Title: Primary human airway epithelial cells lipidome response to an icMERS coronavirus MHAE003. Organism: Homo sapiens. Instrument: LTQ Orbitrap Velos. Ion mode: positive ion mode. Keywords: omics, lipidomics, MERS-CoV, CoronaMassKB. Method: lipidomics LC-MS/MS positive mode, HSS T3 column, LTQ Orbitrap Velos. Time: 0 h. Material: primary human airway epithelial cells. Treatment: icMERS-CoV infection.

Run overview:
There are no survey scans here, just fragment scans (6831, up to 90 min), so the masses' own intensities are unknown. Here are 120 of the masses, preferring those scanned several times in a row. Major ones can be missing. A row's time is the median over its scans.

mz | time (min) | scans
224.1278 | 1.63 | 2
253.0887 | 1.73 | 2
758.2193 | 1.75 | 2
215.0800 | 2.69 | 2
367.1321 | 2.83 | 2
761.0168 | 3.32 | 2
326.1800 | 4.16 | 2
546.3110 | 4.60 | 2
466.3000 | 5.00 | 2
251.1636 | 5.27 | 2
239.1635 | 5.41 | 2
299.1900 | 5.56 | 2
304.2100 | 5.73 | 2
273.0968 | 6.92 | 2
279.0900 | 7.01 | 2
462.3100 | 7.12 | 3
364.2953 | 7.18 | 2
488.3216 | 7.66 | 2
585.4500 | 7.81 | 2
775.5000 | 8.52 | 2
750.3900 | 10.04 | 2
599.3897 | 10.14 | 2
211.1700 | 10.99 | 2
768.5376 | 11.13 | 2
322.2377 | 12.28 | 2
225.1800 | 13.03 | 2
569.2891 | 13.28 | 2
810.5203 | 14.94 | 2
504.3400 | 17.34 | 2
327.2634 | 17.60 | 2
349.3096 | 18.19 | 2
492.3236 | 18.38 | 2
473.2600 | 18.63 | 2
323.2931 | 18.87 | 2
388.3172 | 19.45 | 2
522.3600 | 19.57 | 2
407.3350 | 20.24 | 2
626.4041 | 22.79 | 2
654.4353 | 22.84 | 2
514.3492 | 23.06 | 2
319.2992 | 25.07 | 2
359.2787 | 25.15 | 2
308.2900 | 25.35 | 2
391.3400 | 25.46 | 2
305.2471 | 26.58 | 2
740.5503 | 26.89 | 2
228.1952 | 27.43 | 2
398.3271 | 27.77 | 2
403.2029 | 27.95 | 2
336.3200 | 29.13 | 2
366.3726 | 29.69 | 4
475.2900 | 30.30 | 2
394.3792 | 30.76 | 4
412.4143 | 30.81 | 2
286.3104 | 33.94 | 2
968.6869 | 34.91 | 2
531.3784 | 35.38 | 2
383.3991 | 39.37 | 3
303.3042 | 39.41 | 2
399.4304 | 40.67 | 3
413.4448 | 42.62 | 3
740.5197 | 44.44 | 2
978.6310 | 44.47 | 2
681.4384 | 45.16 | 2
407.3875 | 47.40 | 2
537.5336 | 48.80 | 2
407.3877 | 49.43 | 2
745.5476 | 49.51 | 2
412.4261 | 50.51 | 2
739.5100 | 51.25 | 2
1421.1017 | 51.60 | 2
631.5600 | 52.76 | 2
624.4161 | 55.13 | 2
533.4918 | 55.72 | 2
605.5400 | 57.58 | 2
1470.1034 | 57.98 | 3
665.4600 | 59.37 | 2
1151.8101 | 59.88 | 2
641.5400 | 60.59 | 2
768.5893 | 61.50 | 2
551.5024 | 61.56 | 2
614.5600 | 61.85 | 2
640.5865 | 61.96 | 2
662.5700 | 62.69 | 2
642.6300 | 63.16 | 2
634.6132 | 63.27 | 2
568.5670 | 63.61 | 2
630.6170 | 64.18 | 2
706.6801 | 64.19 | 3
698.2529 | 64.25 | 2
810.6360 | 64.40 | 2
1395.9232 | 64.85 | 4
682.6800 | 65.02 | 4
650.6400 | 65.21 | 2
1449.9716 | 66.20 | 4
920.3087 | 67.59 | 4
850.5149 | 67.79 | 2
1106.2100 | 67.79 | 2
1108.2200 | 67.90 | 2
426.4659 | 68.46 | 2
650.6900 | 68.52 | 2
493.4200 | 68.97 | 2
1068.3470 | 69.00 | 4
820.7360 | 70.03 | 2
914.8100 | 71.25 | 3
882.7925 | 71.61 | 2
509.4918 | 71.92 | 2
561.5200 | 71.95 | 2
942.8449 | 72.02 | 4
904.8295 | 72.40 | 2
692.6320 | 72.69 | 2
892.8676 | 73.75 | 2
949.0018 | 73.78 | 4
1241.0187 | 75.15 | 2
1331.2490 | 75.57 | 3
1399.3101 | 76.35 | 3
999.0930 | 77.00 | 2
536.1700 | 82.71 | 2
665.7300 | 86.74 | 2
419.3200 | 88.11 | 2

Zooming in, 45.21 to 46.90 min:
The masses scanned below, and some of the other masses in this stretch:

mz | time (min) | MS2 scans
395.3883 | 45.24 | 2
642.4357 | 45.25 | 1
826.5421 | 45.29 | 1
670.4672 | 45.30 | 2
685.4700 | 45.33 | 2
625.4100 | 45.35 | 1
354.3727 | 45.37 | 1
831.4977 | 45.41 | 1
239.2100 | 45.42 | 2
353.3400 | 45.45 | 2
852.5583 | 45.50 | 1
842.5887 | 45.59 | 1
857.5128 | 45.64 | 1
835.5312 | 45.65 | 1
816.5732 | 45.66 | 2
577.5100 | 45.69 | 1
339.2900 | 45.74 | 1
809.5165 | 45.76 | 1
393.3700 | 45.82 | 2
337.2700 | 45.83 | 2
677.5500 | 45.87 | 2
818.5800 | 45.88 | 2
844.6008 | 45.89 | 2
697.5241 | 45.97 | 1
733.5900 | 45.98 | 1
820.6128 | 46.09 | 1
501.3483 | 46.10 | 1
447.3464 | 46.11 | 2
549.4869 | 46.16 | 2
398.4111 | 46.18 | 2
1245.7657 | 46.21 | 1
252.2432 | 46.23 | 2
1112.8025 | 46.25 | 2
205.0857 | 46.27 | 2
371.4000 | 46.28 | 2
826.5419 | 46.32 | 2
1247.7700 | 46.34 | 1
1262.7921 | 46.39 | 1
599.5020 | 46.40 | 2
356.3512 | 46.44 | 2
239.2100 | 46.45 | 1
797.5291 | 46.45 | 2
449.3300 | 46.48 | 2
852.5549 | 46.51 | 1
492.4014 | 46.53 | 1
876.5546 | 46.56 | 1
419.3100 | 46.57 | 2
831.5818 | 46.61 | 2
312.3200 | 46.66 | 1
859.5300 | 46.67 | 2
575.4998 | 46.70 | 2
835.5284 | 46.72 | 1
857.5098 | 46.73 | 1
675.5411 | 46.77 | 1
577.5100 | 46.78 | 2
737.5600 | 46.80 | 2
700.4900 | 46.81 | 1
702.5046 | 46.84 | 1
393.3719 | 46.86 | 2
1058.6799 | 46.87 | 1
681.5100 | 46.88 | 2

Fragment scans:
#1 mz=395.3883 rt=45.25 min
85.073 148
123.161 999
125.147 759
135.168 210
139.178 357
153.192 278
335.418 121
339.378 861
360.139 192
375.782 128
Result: The ion is C26H51O2+. This scan alone may not settle the call. Some main peaks are unassigned, so the spectrum may be mixed.

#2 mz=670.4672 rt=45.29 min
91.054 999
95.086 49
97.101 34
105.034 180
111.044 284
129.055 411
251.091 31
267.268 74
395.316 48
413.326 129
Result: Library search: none. Ranked ion formulas (unconfirmed): C40H64NO7+ 0.74. The first would be C40H63NO7 as [M+H]+. If C40H64NO7+: fragment formulas: 413.326 C24H45O5+, 395.316 C24H43O4+, 267.268 C18H35O+, 129.055 C6H9O3+, 111.044 C6H7O2+, 105.034 C7H5O+, 95.086 C7H11+, 91.054 C7H7+.

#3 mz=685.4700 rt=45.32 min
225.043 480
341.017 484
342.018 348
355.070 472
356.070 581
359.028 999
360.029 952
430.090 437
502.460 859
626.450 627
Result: Reads as siloxane background ion. Confidence 0.95.

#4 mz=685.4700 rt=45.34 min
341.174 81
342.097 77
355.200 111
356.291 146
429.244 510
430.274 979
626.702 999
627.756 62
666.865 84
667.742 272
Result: Reads as siloxane background ion. This scan alone may not settle the call. Confidence 0.93.

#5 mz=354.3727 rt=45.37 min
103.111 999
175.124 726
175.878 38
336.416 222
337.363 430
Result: The ion is C23H48NO+. This scan alone may not settle the call. Some main peaks are unassigned, so the spectrum may be mixed.

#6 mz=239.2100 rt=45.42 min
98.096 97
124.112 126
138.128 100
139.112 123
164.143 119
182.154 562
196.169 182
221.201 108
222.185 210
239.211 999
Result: C14H27N2O+; most likely C14H26N2O as [M+H]+. No structure assigned. Confidence 0.71.
Peaks:
239.211 C14H27N2O+ (precursor)
222.185 C14H24NO+ (NH3 lost)
221.201 C14H25N2+ (H2O lost)
196.169 C12H22NO+ (C2H5N lost)
182.154 C11H20NO+ (C3H7N lost)
164.143 C11H18N+ (C3H9NO lost)
139.112 C9H15O+
138.128 C9H16N+
124.112 C8H14N+
98.096 C6H12N+

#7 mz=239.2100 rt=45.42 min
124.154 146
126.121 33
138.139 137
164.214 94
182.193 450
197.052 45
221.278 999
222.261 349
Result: The ion is C14H27N2O+. This scan alone may not settle the call. Some main peaks are unassigned, so the spectrum may be mixed.

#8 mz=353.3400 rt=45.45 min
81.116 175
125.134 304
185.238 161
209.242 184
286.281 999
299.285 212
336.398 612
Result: The ion is C23H45O2+. This scan alone may not settle the call. Some main peaks are unassigned, so the spectrum may be mixed.

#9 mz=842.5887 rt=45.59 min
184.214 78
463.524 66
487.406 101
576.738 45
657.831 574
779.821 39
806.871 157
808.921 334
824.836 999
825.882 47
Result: Tentative composition C46H85NO10P+. This scan alone may not settle the call. Some main peaks are unassigned, so the spectrum may be mixed.

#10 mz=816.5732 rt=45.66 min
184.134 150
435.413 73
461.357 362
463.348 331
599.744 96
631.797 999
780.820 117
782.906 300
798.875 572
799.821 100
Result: The ion is C44H83NO10P+. This scan alone may not settle the call. Some main peaks are unassigned, so the spectrum may be mixed.

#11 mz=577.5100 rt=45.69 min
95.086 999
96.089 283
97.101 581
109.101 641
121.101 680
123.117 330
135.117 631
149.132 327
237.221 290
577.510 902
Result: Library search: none. Ranked ion formulas (unconfirmed): C37H70O2P+ 0.84. Low-mass fragments fit 149.132 C11H17+, 135.117 C10H15+, 123.117 C9H15+, 121.101 C9H13+, 109.101 C8H13+, 97.101 C7H13+, 95.086 C7H11+.

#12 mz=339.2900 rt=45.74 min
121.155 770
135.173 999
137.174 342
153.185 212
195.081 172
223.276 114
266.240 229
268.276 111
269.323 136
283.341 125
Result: Tentative composition C21H39O3+. This scan alone may not settle the call. Some main peaks are unassigned, so the spectrum may be mixed.

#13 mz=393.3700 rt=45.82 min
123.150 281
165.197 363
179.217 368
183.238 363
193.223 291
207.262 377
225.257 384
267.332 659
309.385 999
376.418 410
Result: Tentative composition C26H49O2+. This scan alone may not settle the call. Some main peaks are unassigned, so the spectrum may be mixed.

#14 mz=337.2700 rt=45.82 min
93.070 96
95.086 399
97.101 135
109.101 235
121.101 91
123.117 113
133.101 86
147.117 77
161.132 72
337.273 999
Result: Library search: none. Ranked ion formulas (unconfirmed): C19H38NaO3+ 0.09. Low-mass fragments fit 133.101 C10H13+, 123.117 C9H15+, 121.101 C9H13+, 109.101 C8H13+, 97.101 C7H13+, 95.086 C7H11+, 93.070 C7H9+.

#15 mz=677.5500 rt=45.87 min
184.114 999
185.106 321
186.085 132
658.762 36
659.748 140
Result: Tentative composition C45H73O4+. This scan alone may not settle the call. Some main peaks are unassigned, so the spectrum may be mixed.

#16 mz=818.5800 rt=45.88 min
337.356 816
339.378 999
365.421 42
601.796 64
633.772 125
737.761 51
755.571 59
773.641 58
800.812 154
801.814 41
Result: Tentative composition C44H83NO10P+. The selected precursor is its M+2 isotope peak.

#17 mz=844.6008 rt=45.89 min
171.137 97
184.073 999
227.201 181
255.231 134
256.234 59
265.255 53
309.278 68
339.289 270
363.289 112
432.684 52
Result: Tentative composition C46H87NO10P+. Confidence 0.51.
Peaks:
363.289 C23H39O3+
339.289 C21H39O3+
309.278 C20H37O2+
255.231 C16H31O2+
227.201 C14H27O2+
184.073 C5H15NO4P+
171.137 C10H19O2+

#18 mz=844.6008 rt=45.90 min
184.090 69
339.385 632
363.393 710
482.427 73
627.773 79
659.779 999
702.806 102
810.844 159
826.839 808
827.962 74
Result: Tentative composition C46H87NO10P+. This scan alone may not settle the call. Some main peaks are unassigned, so the spectrum may be mixed.

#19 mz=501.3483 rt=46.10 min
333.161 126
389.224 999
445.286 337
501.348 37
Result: C31H50O3P+; most likely C31H49O3P as [M+H]+. No structure assigned. Confidence 0.97.
Peaks:
501.348 C31H50O3P+ (precursor)
445.286 C27H42O3P+ (C4H8 lost)
389.224 C23H34O3P+
333.161 C19H26O3P+

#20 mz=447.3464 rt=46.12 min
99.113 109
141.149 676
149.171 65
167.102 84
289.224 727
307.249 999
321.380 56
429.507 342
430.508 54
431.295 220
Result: Tentative composition C28H47O4+. This scan alone may not settle the call. Some main peaks are unassigned, so the spectrum may be mixed.

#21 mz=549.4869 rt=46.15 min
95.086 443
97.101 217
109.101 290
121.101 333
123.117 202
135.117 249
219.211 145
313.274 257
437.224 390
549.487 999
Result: Tentative composition C35H65O4+. This scan alone may not settle the call. Confidence 0.75.
Peaks:
549.487 C35H65O4+ (precursor)
313.274 C19H37O3+
219.211 C16H27+
135.117 C10H15+
123.117 C9H15+
121.101 C9H13+
109.101 C8H13+
97.101 C7H13+
95.086 C7H11+

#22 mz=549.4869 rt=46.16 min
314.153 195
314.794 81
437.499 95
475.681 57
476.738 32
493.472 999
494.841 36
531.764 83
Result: The ion is C35H65O4+. This scan alone may not settle the call.

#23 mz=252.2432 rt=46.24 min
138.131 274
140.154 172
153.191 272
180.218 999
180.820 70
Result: The ion is C15H30N3+. This scan alone may not settle the call. Some main peaks are unassigned, so the spectrum may be mixed.

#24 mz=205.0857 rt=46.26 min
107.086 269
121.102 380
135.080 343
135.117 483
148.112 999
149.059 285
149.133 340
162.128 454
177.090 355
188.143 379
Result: Tentative composition C12H13O3+. This scan alone may not settle the call.

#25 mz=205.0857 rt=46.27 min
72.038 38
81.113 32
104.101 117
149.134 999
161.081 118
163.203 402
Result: Tentative composition C12H13O3+. This scan alone may not settle the call. Some main peaks are unassigned, so the spectrum may be mixed.

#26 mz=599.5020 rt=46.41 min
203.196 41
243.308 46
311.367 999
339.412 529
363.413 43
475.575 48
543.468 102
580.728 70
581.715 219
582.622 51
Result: Tentative composition C39H67O4+. Confidence 0.68.
Peaks:
311.367 C22H47+

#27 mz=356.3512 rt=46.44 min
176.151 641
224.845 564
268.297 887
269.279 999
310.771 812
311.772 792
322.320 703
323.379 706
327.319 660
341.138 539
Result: Tentative composition C22H46NO2+. Some main peaks are unassigned, so the spectrum may be mixed.

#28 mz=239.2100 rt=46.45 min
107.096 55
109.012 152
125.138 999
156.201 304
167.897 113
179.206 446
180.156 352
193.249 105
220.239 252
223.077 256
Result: Tentative composition C14H27N2O+. This scan alone may not settle the call. Some main peaks are unassigned, so the spectrum may be mixed.

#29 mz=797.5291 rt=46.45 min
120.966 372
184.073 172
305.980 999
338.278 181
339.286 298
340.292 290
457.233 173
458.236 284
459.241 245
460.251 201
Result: Tentative composition C42H79NaO10P+. Another ion of the same compound would help confirm this. Some main peaks are unassigned, so the spectrum may be mixed.

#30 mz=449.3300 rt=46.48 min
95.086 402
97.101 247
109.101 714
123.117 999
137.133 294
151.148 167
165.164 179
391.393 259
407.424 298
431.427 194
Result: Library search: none. Formula: undetermined. Low-mass fragments fit 165.164 C12H21+, 151.148 C11H19+, 137.133 C10H17+, 123.117 C9H15+, 109.101 C8H13+, 97.101 C7H13+, 95.086 C7H11+.

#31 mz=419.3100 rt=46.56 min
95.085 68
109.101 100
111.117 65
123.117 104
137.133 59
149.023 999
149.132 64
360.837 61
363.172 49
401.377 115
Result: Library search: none. Formula: undetermined. Low-mass fragments fit 149.132 C11H17+, 123.117 C9H15+, 111.117 C8H15+, 109.101 C8H13+, 95.085 C7H11+.

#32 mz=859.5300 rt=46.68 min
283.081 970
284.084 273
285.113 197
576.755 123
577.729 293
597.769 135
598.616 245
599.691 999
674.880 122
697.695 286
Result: Tentative composition C50H76NaO10+. Some main peaks are unassigned, so the spectrum may be mixed.

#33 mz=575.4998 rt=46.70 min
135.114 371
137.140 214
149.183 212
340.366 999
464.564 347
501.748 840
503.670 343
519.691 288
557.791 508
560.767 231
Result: Reads as inorganic or metal-containing ion. Confidence 0.65.

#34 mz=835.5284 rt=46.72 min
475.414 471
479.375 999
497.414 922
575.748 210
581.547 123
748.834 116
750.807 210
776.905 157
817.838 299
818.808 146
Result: Tentative composition C48H76NaO10+. This scan alone may not settle the call. Confidence 0.68.
Peaks:
479.375 C29H51O5+

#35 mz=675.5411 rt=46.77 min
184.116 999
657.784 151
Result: Tentative composition C37H76N2O6P+. This scan alone may not settle the call. Some main peaks are unassigned, so the spectrum may be mixed.

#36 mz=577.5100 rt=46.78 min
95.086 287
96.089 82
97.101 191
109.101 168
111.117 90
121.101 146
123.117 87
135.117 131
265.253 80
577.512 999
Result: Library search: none. Formula: undetermined. Low-mass fragments fit 135.117 C10H15+, 123.117 C9H15+, 121.101 C9H13+, 111.117 C8H15+, 109.101 C8H13+, 97.101 C7H13+, 95.086 C7H11+.

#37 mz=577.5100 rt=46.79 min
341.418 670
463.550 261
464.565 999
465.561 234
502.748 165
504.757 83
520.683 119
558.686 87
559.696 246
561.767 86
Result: Reads as inorganic or metal-containing ion. Confidence 0.65.

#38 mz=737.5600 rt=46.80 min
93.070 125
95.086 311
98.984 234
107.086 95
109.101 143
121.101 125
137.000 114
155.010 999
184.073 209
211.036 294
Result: Tentatively the lipid PE-Cer 40:5;O2 (C42H77N2O6P, [M+H]+). Confidence 0.51.
Peaks:
211.036 C6H12O6P+
184.073 C5H15NO4P+
155.010 C3H8O5P+
137.000 C3H6O4P+
121.101 C9H13+
109.101 C8H13+
107.086 C8H11+
98.984 H4O4P+
95.086 C7H11+
93.070 C7H9+

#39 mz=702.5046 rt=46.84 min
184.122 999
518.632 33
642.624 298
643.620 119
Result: Tentative composition C38H73NO8P+. This scan alone may not settle the call. Some main peaks are unassigned, so the spectrum may be mixed.

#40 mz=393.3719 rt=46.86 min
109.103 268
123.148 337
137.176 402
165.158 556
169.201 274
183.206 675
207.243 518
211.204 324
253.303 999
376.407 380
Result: Tentative composition C26H49O2+. This scan alone may not settle the call. Some main peaks are unassigned, so the spectrum may be mixed.

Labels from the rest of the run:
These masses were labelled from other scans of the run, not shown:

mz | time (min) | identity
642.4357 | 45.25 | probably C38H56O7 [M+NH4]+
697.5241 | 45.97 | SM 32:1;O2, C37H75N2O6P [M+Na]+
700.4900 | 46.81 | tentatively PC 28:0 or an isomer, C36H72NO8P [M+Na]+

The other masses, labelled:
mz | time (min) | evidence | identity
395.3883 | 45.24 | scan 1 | probably C26H51O2+ (the spectrum may be mixed)
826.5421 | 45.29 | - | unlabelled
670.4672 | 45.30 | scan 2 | unlabelled
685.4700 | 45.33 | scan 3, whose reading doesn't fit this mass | unlabelled
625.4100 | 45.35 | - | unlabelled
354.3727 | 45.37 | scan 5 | probably C23H48NO+ (the spectrum may be mixed)
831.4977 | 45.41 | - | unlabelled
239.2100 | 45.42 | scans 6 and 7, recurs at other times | probably C14H26N2O [M+H]+ (perhaps background, or a peak's tail)
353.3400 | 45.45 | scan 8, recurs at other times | probably C23H45O2+ (the spectrum may be mixed) (perhaps background, or a peak's tail)
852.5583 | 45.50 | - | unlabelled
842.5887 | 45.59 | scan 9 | tentatively C46H85NO10P+ (the spectrum may be mixed)
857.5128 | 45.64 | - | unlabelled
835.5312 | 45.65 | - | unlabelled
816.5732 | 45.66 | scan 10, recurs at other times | probably C44H83NO10P+ (the spectrum may be mixed) (perhaps background, or a peak's tail)
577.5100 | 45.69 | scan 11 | unlabelled
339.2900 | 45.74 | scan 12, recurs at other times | tentatively C21H39O3+ (the spectrum may be mixed) (perhaps background, or a peak's tail)
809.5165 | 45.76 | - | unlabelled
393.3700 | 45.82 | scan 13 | tentatively C26H49O2+ (the spectrum may be mixed)
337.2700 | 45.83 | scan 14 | unlabelled
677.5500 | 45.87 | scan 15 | tentatively C45H73O4+ (the spectrum may be mixed)
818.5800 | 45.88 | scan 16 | perhaps an isotope peak of C44H83NO10P+
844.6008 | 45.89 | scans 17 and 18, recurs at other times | tentatively C46H87NO10P+ (perhaps background, or a peak's tail)
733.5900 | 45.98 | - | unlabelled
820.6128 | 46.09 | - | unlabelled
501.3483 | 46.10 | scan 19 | probably C31H49O3P [M+H]+
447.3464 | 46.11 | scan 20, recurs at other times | tentatively C28H47O4+ (the spectrum may be mixed) (perhaps background, or a peak's tail)
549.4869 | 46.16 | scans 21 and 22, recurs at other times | tentatively C35H65O4+ (perhaps background, or a peak's tail)
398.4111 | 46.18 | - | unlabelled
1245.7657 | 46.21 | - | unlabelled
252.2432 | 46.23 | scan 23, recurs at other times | probably C15H30N3+ (the spectrum may be mixed) (perhaps background, or a peak's tail)
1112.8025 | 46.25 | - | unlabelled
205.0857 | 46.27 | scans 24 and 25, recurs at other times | tentatively C12H13O3+ (perhaps background, or a peak's tail)
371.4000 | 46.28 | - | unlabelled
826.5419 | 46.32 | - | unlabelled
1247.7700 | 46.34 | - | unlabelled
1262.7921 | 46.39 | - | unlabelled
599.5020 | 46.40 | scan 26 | tentatively C39H67O4+
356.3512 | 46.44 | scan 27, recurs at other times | tentatively C22H46NO2+ (the spectrum may be mixed) (perhaps background, or a peak's tail)
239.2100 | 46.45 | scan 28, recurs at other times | tentatively C14H27N2O+ (the spectrum may be mixed) (perhaps background, or a peak's tail)
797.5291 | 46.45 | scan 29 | tentatively C42H79NaO10P+ (the spectrum may be mixed)
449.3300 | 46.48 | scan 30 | unlabelled
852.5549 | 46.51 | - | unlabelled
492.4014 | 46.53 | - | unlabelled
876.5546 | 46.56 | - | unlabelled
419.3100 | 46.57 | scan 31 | unlabelled
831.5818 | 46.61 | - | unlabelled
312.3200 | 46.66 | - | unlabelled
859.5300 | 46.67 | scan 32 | tentatively C50H76NaO10+ (the spectrum may be mixed)
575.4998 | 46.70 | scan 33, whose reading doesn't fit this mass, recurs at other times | unlabelled (perhaps background, or a peak's tail)
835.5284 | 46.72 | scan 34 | tentatively C48H76NaO10+
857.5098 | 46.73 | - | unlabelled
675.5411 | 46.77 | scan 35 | tentatively C37H76N2O6P+ (the spectrum may be mixed)
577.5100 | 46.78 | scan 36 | unlabelled
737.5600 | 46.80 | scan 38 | tentatively PE-Cer 40:5;O2, C42H77N2O6P [M+H]+
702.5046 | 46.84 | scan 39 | tentatively C38H73NO8P+ (the spectrum may be mixed)
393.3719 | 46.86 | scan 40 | tentatively C26H49O2+ (the spectrum may be mixed)
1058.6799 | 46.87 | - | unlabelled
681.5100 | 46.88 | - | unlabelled